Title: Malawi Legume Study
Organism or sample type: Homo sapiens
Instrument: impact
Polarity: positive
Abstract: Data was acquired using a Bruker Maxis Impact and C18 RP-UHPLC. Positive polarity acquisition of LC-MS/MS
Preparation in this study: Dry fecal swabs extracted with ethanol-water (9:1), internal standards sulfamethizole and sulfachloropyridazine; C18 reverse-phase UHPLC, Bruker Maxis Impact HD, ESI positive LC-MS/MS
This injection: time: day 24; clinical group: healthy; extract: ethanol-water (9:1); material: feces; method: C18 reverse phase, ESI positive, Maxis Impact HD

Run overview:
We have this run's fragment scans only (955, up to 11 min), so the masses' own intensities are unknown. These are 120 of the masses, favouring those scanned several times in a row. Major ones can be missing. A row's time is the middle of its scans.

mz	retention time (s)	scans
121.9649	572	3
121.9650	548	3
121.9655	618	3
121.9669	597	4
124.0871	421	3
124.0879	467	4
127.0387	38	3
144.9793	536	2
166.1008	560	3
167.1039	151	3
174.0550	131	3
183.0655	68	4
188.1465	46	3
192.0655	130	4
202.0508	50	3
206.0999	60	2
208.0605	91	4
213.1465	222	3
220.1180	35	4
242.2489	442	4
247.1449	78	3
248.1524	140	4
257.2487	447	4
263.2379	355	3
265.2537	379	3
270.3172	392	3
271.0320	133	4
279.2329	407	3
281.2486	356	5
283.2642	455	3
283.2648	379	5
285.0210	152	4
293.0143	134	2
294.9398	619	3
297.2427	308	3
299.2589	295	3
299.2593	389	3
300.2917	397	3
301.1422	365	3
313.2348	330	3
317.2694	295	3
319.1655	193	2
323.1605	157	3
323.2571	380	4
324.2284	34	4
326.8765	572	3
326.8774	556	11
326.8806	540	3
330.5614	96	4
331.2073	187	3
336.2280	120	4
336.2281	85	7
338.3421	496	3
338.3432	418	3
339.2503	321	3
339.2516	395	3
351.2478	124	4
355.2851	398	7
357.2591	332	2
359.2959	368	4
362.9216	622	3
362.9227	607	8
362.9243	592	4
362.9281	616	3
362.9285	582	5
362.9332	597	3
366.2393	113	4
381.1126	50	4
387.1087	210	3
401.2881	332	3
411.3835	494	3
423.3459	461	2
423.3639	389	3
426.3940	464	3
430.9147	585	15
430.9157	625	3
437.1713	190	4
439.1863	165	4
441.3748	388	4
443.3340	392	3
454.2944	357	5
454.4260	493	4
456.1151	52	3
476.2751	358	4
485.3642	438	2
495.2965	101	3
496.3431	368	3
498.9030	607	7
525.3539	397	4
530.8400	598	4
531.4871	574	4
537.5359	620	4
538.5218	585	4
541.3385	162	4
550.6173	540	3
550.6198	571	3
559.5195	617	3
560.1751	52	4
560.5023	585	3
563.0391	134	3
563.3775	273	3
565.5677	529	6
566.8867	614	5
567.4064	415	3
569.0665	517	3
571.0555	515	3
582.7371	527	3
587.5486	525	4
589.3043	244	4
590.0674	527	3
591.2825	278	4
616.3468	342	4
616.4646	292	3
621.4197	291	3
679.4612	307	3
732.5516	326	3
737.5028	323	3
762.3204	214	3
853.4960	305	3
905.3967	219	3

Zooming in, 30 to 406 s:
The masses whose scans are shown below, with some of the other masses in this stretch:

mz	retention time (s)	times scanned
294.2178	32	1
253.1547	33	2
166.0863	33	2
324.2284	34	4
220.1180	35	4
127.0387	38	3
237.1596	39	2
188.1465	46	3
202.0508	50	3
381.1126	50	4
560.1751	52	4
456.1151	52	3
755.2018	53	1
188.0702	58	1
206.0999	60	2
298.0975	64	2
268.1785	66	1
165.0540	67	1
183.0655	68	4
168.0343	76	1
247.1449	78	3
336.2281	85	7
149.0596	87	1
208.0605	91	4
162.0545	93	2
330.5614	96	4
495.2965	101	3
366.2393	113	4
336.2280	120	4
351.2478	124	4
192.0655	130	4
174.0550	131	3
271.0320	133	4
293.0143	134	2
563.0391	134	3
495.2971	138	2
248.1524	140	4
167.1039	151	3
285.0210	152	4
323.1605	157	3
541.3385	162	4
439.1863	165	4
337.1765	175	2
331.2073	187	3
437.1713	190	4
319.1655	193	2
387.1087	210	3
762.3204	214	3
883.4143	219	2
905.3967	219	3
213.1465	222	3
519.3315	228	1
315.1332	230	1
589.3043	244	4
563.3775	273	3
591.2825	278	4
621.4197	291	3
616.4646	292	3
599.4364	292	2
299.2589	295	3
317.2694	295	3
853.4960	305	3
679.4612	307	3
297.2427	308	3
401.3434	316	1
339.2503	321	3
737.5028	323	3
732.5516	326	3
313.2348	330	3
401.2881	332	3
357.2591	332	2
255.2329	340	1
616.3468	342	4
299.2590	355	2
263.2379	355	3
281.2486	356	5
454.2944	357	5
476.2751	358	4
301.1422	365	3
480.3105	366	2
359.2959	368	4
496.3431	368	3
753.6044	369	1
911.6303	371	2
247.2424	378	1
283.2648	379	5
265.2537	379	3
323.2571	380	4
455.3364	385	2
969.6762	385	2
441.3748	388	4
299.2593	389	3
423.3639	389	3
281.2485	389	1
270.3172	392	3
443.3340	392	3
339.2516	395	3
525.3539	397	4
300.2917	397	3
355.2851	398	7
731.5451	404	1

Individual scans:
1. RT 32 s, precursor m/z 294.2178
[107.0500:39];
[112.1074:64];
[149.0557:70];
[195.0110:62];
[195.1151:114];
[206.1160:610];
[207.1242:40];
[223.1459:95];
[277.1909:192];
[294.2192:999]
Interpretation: Ion formula probably C16H28N3O2+. A better scan would help confirm this.

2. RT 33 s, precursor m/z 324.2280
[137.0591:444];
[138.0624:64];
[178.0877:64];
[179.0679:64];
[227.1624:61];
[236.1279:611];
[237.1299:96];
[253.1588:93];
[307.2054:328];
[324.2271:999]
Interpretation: C17H30N3O3+; most likely C17H29N3O3 as [M+H]+. No structure assigned. Estimated probability 0.89.
Candidates for C17H29N3O3 [M+H]+, with the chance of each:
- COc1cc(CCC(=O)NCCCNCCCCN)ccc1O (in silico) 7%
- COc1ccc(CCC(=O)NCCCNCCCCN)cc1O (in silico) 4%
- COc1cc(CCC(=O)NCCCCNCCCN)ccc1O (in silico) 3%
- none of these 86%
Peak assignments:
- 137.0591 C8H9O2+
- 178.0877 C10H12NO2+
- 236.1279 C13H18NO3+ loss of C4H12N2
- 324.2271 precursor

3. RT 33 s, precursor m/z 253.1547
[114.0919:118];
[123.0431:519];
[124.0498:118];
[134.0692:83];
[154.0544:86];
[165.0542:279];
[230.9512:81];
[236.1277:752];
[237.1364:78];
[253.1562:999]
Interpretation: C13H21N2O3+; most likely C13H20N2O3 as [M+H]+. No structure assigned. Estimated probability 0.83.
Candidates for C13H20N2O3 [M+H]+, with the chance of each:
- N-(4-aminobutyl)-3-(3,4-dihydroxyphenyl)propanimidic acid, NCCCCNC(=O)CCc1ccc(O)c(O)c1 18%
- N-(4-aminobutyl)-3,5-dimethoxybenzamide, COc1cc(OC)cc(C(=O)NCCCCN)c1 4%
- NCCCCNC(=O)CCc1cc(O)cc(O)c1 (in silico) 4%
- none of these 74%
Peak assignments:
- 114.0919 C6H12NO+
- 123.0431 C7H7O2+
- 165.0542 C9H9O3+ loss of C4H12N2
- 236.1277 C13H18NO3+ loss of NH3
- 253.1562 precursor

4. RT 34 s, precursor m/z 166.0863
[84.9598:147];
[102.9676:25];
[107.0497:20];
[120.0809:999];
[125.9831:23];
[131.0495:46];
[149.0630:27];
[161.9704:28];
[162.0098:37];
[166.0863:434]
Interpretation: [M+H]+ of C9H11NO2, probably Phenylalanine, NC(Cc1ccccc1)C(=O)O. A better scan would help confirm this. Estimated probability 0.89.
Candidates for C9H11NO2 [M+H]+, with the chance of each:
- Phenylalanine, NC(Cc1ccccc1)C(=O)O 89%
- none of these 11%
Peak assignments:
- 120.0809 C8H10N+ phenylalanine immonium
- 131.0495 C9H7O+ loss of H2O + NH3
- 166.0863 precursor

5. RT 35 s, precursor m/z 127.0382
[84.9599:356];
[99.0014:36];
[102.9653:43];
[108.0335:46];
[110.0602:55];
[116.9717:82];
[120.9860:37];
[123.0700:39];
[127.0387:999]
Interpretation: Ion formula probably C6H7O3+. A better scan would help confirm this.

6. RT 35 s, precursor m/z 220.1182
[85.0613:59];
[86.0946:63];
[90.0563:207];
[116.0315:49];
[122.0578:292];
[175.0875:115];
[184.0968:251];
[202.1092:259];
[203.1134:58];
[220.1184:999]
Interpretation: Ion formula C9H18NO5+; adduct and structure open. A better scan would help confirm this.

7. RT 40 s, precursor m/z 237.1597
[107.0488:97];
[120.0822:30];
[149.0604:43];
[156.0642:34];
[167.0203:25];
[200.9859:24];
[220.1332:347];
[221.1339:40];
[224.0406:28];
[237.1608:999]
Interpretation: Ion formula C13H21N2O2+; adduct and structure open. A better scan would help confirm this. Estimated probability 0.95.
Peak assignments:
- 107.0488 C7H7O+
- 149.0604 C9H9O2+ loss of C4H12N2
- 220.1332 C13H18NO2+ loss of NH3
- 237.1608 precursor

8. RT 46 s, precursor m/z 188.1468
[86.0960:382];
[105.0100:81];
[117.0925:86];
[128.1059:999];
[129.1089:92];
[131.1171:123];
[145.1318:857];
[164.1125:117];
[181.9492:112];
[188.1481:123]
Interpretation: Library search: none. Formula: undetermined. Low-mass fragments fit 86.0960 C5H12N+. Possible markers: 86.0960 (leucine or isoleucine immonium).

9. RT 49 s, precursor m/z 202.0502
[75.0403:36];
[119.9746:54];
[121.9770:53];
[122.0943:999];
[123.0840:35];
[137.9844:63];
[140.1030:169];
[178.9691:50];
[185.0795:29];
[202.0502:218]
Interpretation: Tentatively Cyclamate, O=S(=O)(O)NC1CCCCC1 (C6H13NO3S, [M+Na]+). A better scan would help confirm this. Estimated probability 0.57.
Candidates for C6H13NO3S [M+Na]+, with the chance of each:
- Cyclamate, O=S(=O)(O)NC1CCCCC1 57%
- none of these 43%
Peak assignments:
- 122.0943 C6H13NNa+ loss of SO3
- 202.0502 precursor

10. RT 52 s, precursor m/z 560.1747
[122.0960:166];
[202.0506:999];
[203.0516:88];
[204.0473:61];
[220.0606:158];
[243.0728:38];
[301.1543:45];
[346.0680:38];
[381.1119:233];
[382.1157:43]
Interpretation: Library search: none. Candidate ion formulas, none certain: C25H31NNaO12+ 0.17.

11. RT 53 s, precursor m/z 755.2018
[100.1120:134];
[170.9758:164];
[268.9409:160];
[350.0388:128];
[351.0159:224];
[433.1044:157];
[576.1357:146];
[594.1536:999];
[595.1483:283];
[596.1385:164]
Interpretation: Ion formula probably C33H39O20+. Estimated probability 0.52.

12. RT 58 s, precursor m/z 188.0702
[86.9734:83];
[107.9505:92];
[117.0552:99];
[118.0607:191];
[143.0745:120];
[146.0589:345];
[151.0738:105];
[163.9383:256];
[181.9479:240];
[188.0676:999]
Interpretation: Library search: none. Formula: undetermined. Mass differences fit C2H2O to 146.0589. Low-mass fragments fit 117.0552 C5H9O3+.

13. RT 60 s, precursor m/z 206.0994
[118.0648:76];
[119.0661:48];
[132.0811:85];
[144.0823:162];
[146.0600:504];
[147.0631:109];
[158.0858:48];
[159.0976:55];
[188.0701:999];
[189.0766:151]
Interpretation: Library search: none. Formula: undetermined. Low-mass fragments fit 132.0811 C9H10N+, 118.0648 C8H8N+.

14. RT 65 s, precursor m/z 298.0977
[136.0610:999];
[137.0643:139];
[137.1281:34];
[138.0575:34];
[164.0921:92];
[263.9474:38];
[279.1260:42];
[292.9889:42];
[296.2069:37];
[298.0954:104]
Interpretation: Tentatively 5'-methylthioadenosine, CSCC1OC(n2cnc3c(N)ncnc32)C(O)C1O (C11H15N5O3S, [M+H]+). A better scan would help confirm this. Estimated probability 0.52.
Candidates for C11H15N5O3S [M+H]+, with the chance of each:
- 5'-methylthioadenosine, CSCC1OC(n2cnc3c(N)ncnc32)C(O)C1O 52%
- CSC1C(O)C(CO)OC1n1cnc2c(N)ncnc21 9%
- CC1(n2cnc3c(N)ncnc32)OC(CO)C(O)C1S 4%
- none of these 35%
Peak assignments:
- 136.0610 C5H6N5+
- 164.0921 C7H10N5+
- 298.0954 precursor

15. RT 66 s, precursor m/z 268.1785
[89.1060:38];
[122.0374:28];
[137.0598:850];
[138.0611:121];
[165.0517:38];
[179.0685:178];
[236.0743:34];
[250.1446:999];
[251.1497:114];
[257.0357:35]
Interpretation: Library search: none. Formula: undetermined.

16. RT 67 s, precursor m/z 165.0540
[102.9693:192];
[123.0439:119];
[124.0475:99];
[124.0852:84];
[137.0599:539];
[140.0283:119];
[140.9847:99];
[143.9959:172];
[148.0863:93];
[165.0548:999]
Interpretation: Ion formula probably C9H9O3+.

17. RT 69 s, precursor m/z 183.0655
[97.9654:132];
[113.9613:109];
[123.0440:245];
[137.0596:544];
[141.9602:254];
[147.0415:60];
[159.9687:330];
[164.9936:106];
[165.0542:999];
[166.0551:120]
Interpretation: C9H11O4+; most likely C9H10O4 as [M+H]+. No structure assigned. A better scan would help confirm this. Estimated probability 0.93.
Peak assignments:
- 123.0440 C7H7O2+ loss of C2H4O2
- 137.0596 C8H9O2+ loss of CH2O2
- 165.0542 C9H9O3+ loss of H2O

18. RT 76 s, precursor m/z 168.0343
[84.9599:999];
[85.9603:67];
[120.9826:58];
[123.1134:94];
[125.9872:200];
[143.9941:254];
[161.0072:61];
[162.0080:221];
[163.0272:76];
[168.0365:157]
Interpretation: Likely inorganic or metal-containing ion. Estimated probability 0.80.

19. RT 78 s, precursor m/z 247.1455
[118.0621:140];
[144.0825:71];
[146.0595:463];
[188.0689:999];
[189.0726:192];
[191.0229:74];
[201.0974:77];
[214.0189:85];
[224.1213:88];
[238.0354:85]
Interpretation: Ion formula probably C14H19N2O2+. A better scan would help confirm this.

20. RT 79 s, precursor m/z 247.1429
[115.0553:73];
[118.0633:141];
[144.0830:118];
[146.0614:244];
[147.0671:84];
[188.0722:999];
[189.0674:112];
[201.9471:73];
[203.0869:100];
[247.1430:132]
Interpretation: Ion formula probably C14H19N2O2+. Estimated probability 0.68.
Peak assignments:
- 115.0553 C9H7+
- 146.0614 C9H8NO+
- 188.0722 C11H10NO2+ loss of C3H9N
- 189.0674 C10H9N2O2+ loss of C4H10
- 247.1430 precursor

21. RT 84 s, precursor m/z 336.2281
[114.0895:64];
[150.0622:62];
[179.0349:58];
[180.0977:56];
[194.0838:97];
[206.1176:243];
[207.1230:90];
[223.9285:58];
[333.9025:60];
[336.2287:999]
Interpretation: Ion formula C18H30N3O3+; adduct and structure open. A better scan would help confirm this.

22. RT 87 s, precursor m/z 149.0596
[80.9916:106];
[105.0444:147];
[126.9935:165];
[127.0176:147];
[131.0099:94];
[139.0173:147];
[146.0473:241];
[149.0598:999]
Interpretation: Ion formula probably C9H9O2+.

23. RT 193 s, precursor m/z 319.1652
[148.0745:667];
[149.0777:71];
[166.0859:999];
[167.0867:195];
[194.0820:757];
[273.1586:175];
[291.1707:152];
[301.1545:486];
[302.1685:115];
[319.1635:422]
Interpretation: C17H23N2O4+; most likely C17H22N2O4 as [M+H]+. No structure assigned. Estimated probability 0.92.
Peak assignments:
- 148.0745 C9H10NO+
- 166.0859 C9H12NO2+
- 194.0820 C10H12NO3+
- 273.1586 C16H21N2O2+ loss of CH2O2
- 291.1707 C16H23N2O3+ loss of CO
- 301.1545 C17H21N2O3+ loss of H2O
- 319.1635 precursor

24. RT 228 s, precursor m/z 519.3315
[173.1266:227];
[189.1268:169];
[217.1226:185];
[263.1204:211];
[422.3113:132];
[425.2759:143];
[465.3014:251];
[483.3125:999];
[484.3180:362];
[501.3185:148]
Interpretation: Ion formula C30H47O7+; adduct and structure open. Estimated probability 0.91.
Peak assignments:
- 189.1268 C13H17O+
- 217.1226 C14H17O2+
- 465.3014 C30H41O4+ loss of 3 H2O
- 483.3125 C30H43O5+ loss of 2 H2O
- 501.3185 C30H45O6+ loss of H2O

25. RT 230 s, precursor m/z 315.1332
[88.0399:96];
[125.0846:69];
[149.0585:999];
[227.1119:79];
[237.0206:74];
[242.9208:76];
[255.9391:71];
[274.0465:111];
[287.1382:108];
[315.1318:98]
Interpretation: C17H19N2O4+; most likely C17H18N2O4 as [M+H]+. No structure assigned. Estimated probability 0.91.
Peak assignments:
- 88.0399 C3H6NO2+
- 149.0585 C9H9O2+
- 287.1382 C16H19N2O3+ loss of CO
- 315.1318 precursor

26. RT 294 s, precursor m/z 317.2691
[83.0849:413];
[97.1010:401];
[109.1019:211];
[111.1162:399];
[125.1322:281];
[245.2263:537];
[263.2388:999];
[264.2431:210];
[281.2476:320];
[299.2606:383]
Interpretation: C18H37O4+; most likely C18H36O4 as [M+H]+. No structure assigned. Estimated probability 0.98.
Peak assignments:
- 83.0849 C6H11+
- 97.1010 C7H13+
- 109.1019 C8H13+
- 111.1162 C8H15+
- 125.1322 C9H17+
- 245.2263 C18H29+
- 263.2388 C18H31O+ loss of 3 H2O
- 281.2476 C18H33O2+ loss of 2 H2O
- 299.2606 C18H35O3+ loss of H2O

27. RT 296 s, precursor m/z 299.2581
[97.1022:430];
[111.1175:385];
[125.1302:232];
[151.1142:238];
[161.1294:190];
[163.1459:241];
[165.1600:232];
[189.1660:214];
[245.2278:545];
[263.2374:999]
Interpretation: Elutes with scan 26, and the two masses fit one molecule, C18H36O4, as [M+H]+ there and [M+H-H2O]+ here. That would make the ion C18H35O3+.
Peak assignments:
- 97.1022 C7H13+
- 111.1175 C8H15+
- 245.2278 C18H29+ loss of 3 H2O
- 263.2374 C18H31O+ loss of 2 H2O

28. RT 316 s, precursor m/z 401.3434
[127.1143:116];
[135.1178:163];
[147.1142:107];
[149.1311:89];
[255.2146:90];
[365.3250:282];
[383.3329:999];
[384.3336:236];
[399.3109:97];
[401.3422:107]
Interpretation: C27H45O2+; most likely C27H44O2 as [M+H]+. No structure assigned. Estimated probability 0.90.
Candidates, with the chance of each:
- alfacalcidol, C=C1C(=CC=C2CCCC3(C)C2CCC3C(C)CCCC(C)C)CC(O)CC1O as [M+H]+ 33%
- cholesta-5,7-dien-3beta,25-diol, CC(CCCC(C)(C)O)C1CCC2C3=CC=C4CC(O)CCC4(C)C3CCC21C as [M+H]+ 12%
- 7alpha,25-dihydroxycholesterol, CC(CCCC(C)(C)O)C1CCC2C3C(O)C=C4CC(O)CCC4(C)C3CCC12C as [M+H-H2O]+ 6%
- 3beta-hydroxy-5-cholesten-26-al, CC(C=O)CCCC(C)C1CCC2C3CC=C4CC(O)CCC4(C)C3CCC12C as [M+H]+ 6%
- 25-epoxycholesterol, CC(CCC1OC1(C)C)C1CCC2C3CC=C4CC(O)CCC4(C)C3CCC12C as [M+H]+ 5%
- none of these 38%
Peak assignments:
- 135.1178 C10H15+
- 383.3329 C27H43O+ loss of H2O
- 401.3422 precursor

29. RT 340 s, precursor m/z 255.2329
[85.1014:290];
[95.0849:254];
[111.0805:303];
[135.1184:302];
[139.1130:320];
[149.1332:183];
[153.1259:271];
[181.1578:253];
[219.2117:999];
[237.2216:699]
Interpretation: Ion formula C16H31O2+; adduct and structure open. Estimated probability 1.00.
Peak assignments:
- 85.1014 C6H13+
- 95.0849 C7H11+
- 111.0805 C7H11O+
- 139.1130 C9H15O+
- 181.1578 C12H21O+ loss of C4H10O
- 219.2117 C16H27+ loss of 2 H2O
- 237.2216 C16H29O+ loss of H2O

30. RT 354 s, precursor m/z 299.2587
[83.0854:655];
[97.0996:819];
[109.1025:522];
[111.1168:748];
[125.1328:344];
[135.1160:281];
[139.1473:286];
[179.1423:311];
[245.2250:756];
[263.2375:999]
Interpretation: Ion formula C18H35O3+; adduct and structure open. Estimated probability 1.00.
Peak assignments:
- 83.0854 C6H11+
- 109.1025 C8H13+
- 111.1168 C8H15+
- 125.1328 C9H17+
- 135.1160 C10H15+
- 139.1473 C10H19+
- 245.2250 C18H29+ loss of 3 H2O
- 263.2375 C18H31O+ loss of 2 H2O

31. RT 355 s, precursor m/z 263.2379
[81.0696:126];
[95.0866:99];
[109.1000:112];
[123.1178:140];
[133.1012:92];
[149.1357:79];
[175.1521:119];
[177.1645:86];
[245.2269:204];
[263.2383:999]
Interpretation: Ion formula C18H31O+; adduct and structure open. Estimated probability 1.00. Likely class: Fatty Acyls.
Peak assignments:
- 81.0696 C6H9+
- 95.0866 C7H11+
- 109.1000 C8H13+
- 123.1178 C9H15+
- 133.1012 C10H13+
- 177.1645 C13H21+ loss of C5H10O
- 245.2269 C18H29+ loss of H2O
- 263.2383 precursor

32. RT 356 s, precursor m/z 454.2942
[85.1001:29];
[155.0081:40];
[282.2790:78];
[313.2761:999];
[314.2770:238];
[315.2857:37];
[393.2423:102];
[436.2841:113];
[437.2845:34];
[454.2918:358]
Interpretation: Lipid: LPE 16:0 (C21H44NO7P, [M+H]+).
Peak assignments:
- 282.2790 C18H36NO+
- 313.2761 C19H37O3+
- 393.2423 C19H38O6P+ loss of C2H7NO
- 436.2841 C21H43NO6P+ loss of H2O
- 454.2918 precursor

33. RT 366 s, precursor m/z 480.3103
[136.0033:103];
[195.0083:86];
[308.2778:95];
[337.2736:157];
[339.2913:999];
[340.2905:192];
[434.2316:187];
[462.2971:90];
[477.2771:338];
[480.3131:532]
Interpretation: [M+H]+ of LPE 18:1, C23H46NO7P (rule-based lipid annotation).
Peak assignments:
- 337.2736 C21H37O3+
- 339.2913 C21H39O3+
- 462.2971 C23H45NO6P+ loss of H2O
- 480.3131 precursor

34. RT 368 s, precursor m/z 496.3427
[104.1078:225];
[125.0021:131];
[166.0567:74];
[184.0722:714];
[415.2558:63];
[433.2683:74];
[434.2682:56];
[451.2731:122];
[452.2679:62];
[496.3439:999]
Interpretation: lysophosphatidylcholine; LPC 16:0; C24H50NO7P; [M+H]+.
Peak assignments:
- 104.1078 C5H14NO+
- 184.0722 C5H15NO4P+
- 433.2683 C22H42O6P+
- 434.2682 C21H41NO6P+
- 496.3439 precursor

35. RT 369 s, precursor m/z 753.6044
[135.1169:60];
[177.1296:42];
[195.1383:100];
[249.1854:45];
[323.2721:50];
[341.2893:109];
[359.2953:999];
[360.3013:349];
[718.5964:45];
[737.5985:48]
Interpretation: Ion formula C48H81O6+; adduct and structure open. Estimated probability 1.00.
Peak assignments:
- 135.1169 C10H15+
- 195.1383 C12H19O2+
- 249.1854 C16H25O2+
- 323.2721 C24H35+
- 359.2953 C24H39O2+

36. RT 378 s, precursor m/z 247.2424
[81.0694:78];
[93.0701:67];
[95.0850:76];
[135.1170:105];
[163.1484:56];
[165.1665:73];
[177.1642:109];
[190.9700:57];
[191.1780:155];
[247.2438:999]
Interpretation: Ion formula C18H31+; adduct and structure open. Estimated probability 0.98.
Peak assignments:
- 81.0694 C6H9+
- 93.0701 C7H9+
- 95.0850 C7H11+
- 135.1170 C10H15+
- 163.1484 C12H19+ loss of C6H12
- 177.1642 C13H21+ loss of C5H10
- 191.1780 C14H23+ loss of C4H8
- 247.2438 precursor

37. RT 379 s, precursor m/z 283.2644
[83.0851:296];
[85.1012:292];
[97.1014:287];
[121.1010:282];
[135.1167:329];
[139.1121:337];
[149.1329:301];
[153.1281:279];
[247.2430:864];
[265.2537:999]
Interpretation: Ion formula C18H35O2+; adduct and structure open. Estimated probability 1.00.
Peak assignments:
- 83.0851 C6H11+
- 85.1012 C6H13+
- 97.1014 C7H13+
- 121.1010 C9H13+
- 135.1167 C10H15+
- 139.1121 C9H15O+
- 149.1329 C11H17+
- 153.1281 C10H17O+
- 247.2430 C18H31+ loss of 2 H2O
- 265.2537 C18H33O+ loss of H2O

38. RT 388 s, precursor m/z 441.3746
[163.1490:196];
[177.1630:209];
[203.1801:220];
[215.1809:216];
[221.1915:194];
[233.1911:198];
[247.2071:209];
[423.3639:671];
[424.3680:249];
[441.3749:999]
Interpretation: Tentative: Soyaspongenol C (C30H48O2, [M+H]+), CC1(C)C=CC2(C)CCC3(C)C(=CCC4C5(C)CCC(O)C(C)(CO)C5CCC43C)C2C1, or a close isomer.
Peak assignments:
- 163.1490 C12H19+
- 177.1630 C13H21+
- 203.1801 C15H23+
- 215.1809 C16H23+
- 221.1915 C15H25O+
- 233.1911 C16H25O+
- 247.2071 C17H27O+
- 423.3639 C30H47O+ loss of H2O
- 441.3749 precursor

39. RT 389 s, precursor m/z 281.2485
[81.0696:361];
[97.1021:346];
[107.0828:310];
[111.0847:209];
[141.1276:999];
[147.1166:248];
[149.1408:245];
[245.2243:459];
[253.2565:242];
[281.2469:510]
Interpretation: Ion formula C18H33O2+; adduct and structure open. Estimated probability 1.00.
Peak assignments:
- 81.0696 C6H9+
- 97.1021 C7H13+
- 141.1276 C9H17O+
- 147.1166 C11H15+
- 281.2469 precursor

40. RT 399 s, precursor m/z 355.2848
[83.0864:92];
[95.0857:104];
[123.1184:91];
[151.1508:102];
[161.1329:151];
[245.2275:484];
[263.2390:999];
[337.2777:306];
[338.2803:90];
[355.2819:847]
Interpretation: C21H39O4+; most likely C21H38O4 as [M+H]+. No structure assigned. Estimated probability 0.96.
Peak assignments:
- 83.0864 C6H11+
- 95.0857 C7H11+
- 161.1329 C12H17+
- 245.2275 C18H29+
- 263.2390 C18H31O+ loss of C3H8O3
- 355.2819 precursor

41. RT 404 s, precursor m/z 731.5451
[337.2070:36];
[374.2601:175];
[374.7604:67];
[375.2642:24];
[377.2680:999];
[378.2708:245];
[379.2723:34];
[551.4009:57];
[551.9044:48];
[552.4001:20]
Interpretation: Ion formula C42H76NaO8+; adduct and structure open. Estimated probability 0.99.

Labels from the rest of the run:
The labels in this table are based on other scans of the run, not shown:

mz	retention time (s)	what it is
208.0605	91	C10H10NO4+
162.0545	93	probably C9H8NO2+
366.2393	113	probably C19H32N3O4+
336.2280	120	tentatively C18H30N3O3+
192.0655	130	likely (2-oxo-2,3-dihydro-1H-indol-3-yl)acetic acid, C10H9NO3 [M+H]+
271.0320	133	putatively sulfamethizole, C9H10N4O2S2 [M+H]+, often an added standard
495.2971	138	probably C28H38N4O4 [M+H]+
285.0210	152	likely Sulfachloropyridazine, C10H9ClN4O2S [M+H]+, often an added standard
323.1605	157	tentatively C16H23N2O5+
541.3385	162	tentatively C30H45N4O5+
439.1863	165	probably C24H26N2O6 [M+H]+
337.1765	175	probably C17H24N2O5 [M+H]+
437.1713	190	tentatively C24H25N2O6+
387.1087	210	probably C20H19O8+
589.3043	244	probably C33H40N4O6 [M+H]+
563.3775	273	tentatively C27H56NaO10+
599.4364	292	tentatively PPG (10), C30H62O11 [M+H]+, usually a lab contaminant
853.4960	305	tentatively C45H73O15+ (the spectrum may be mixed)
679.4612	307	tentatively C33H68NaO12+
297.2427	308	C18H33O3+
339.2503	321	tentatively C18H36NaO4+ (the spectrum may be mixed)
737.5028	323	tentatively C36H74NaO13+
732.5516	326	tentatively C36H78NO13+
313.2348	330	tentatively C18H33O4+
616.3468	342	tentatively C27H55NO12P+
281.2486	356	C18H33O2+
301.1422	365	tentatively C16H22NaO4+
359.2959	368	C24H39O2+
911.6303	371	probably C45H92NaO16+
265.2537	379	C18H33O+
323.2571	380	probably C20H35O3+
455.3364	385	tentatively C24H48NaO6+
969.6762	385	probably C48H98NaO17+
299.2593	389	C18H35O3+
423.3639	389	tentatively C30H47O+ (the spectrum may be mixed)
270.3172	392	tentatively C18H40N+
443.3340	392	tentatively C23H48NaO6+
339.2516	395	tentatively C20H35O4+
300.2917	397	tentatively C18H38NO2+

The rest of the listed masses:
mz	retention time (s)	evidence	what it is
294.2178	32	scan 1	tentatively C16H28N3O2+
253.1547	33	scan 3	probably C13H20N2O3 [M+H]+
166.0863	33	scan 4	likely Phenylalanine, C9H11NO2 [M+H]+
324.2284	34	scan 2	probably C17H29N3O3 [M+H]+
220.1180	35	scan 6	probably C9H18NO5+
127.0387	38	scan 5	tentatively C6H7O3+
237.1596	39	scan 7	probably C13H21N2O2+
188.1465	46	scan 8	unassigned
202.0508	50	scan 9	tentatively Cyclamate, C6H13NO3S [M+Na]+
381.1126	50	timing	probably [2M+Na]+ of the molecule that gives 202.0508 (tentatively Cyclamate)
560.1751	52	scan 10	unassigned
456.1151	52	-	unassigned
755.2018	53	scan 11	tentatively C33H39O20+
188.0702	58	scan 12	unassigned
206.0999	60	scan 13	unassigned
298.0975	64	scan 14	tentatively 5'-methylthioadenosine, C11H15N5O3S [M+H]+
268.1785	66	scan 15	unassigned
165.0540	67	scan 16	tentatively C9H9O3+
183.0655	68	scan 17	probably C9H10O4 [M+H]+
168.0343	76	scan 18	probably an inorganic or metal-containing ion
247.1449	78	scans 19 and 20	tentatively C14H19N2O2+
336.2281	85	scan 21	probably C18H30N3O3+
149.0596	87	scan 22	tentatively C9H9O2+
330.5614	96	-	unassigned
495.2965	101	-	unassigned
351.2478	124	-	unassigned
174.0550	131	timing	probably [M+H-H2O]+ of the molecule that gives 192.0655 (likely (2-oxo-2,3-dihydro-1H-indol-3-yl)acetic acid)
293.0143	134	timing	probably [M+Na]+ of the molecule that gives 271.0320 (putatively sulfamethizole), often an added standard
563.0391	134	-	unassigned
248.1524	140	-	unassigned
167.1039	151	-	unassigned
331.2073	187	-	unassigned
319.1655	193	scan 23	probably C17H22N2O4 [M+H]+
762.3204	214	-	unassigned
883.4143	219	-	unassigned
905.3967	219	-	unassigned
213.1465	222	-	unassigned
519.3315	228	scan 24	C30H47O7+
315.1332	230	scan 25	probably C17H18N2O4 [M+H]+
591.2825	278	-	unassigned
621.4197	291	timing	probably [M+Na]+ of the molecule that gives 599.4364 (tentatively PPG (10)), usually a lab contaminant
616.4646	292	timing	probably [M+NH4]+ of the molecule that gives 599.4364 (tentatively PPG (10)), usually a lab contaminant
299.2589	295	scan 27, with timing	probably [M+H-H2O]+ of the molecule that gives 317.2694 (C18H36O4)
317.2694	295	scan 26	probably C18H36O4 [M+H]+
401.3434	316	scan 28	probably C27H44O2 [M+H]+
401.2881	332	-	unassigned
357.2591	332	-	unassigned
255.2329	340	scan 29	C16H31O2+
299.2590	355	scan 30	C18H35O3+
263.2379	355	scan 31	C18H31O+
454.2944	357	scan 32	LPE 16:0, C21H44NO7P [M+H]+
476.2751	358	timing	probably [M+Na]+ of the molecule that gives 454.2944 (LPE 16:0)
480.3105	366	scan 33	LPE 18:1, C23H46NO7P [M+H]+
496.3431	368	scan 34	LPC 16:0, C24H50NO7P [M+H]+
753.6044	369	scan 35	C48H81O6+
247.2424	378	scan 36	C18H31+
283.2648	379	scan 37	C18H35O2+
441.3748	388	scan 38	tentatively Soyaspongenol C or an isomer, C30H48O2 [M+H]+
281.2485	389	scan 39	C18H33O2+
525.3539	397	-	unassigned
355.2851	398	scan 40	probably C21H38O4 [M+H]+
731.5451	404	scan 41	C42H76NaO8+

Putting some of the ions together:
- At 50 s, 2 masses probably come from one molecule, tentatively Cyclamate (C6H13NO3S): 202.0508 [M+Na]+ and 381.1126 [2M+Na]+.
- At 130 s, 2 masses probably come from one molecule, likely (2-oxo-2,3-dihydro-1H-indol-3-yl)acetic acid (C10H9NO3): 192.0655 [M+H]+ and 174.0550 [M+H-H2O]+.
- At 133 s, 2 masses probably come from one molecule, putatively sulfamethizole (C9H10N4O2S2), often an added standard: 271.0320 [M+H]+ and 293.0143 [M+Na]+.
- At 292 s, 3 masses probably come from one molecule, tentatively PPG (10) (C30H62O11), usually a lab contaminant: 599.4364 [M+H]+, 621.4197 [M+Na]+ and 616.4646 [M+NH4]+.
- At 295 s, 2 masses probably come from one molecule, C18H36O4: 317.2694 [M+H]+ and 299.2589 [M+H-H2O]+.
- At 357 s, 2 masses probably come from one molecule, LPE 16:0 (C21H44NO7P): 454.2944 [M+H]+ and 476.2751 [M+Na]+.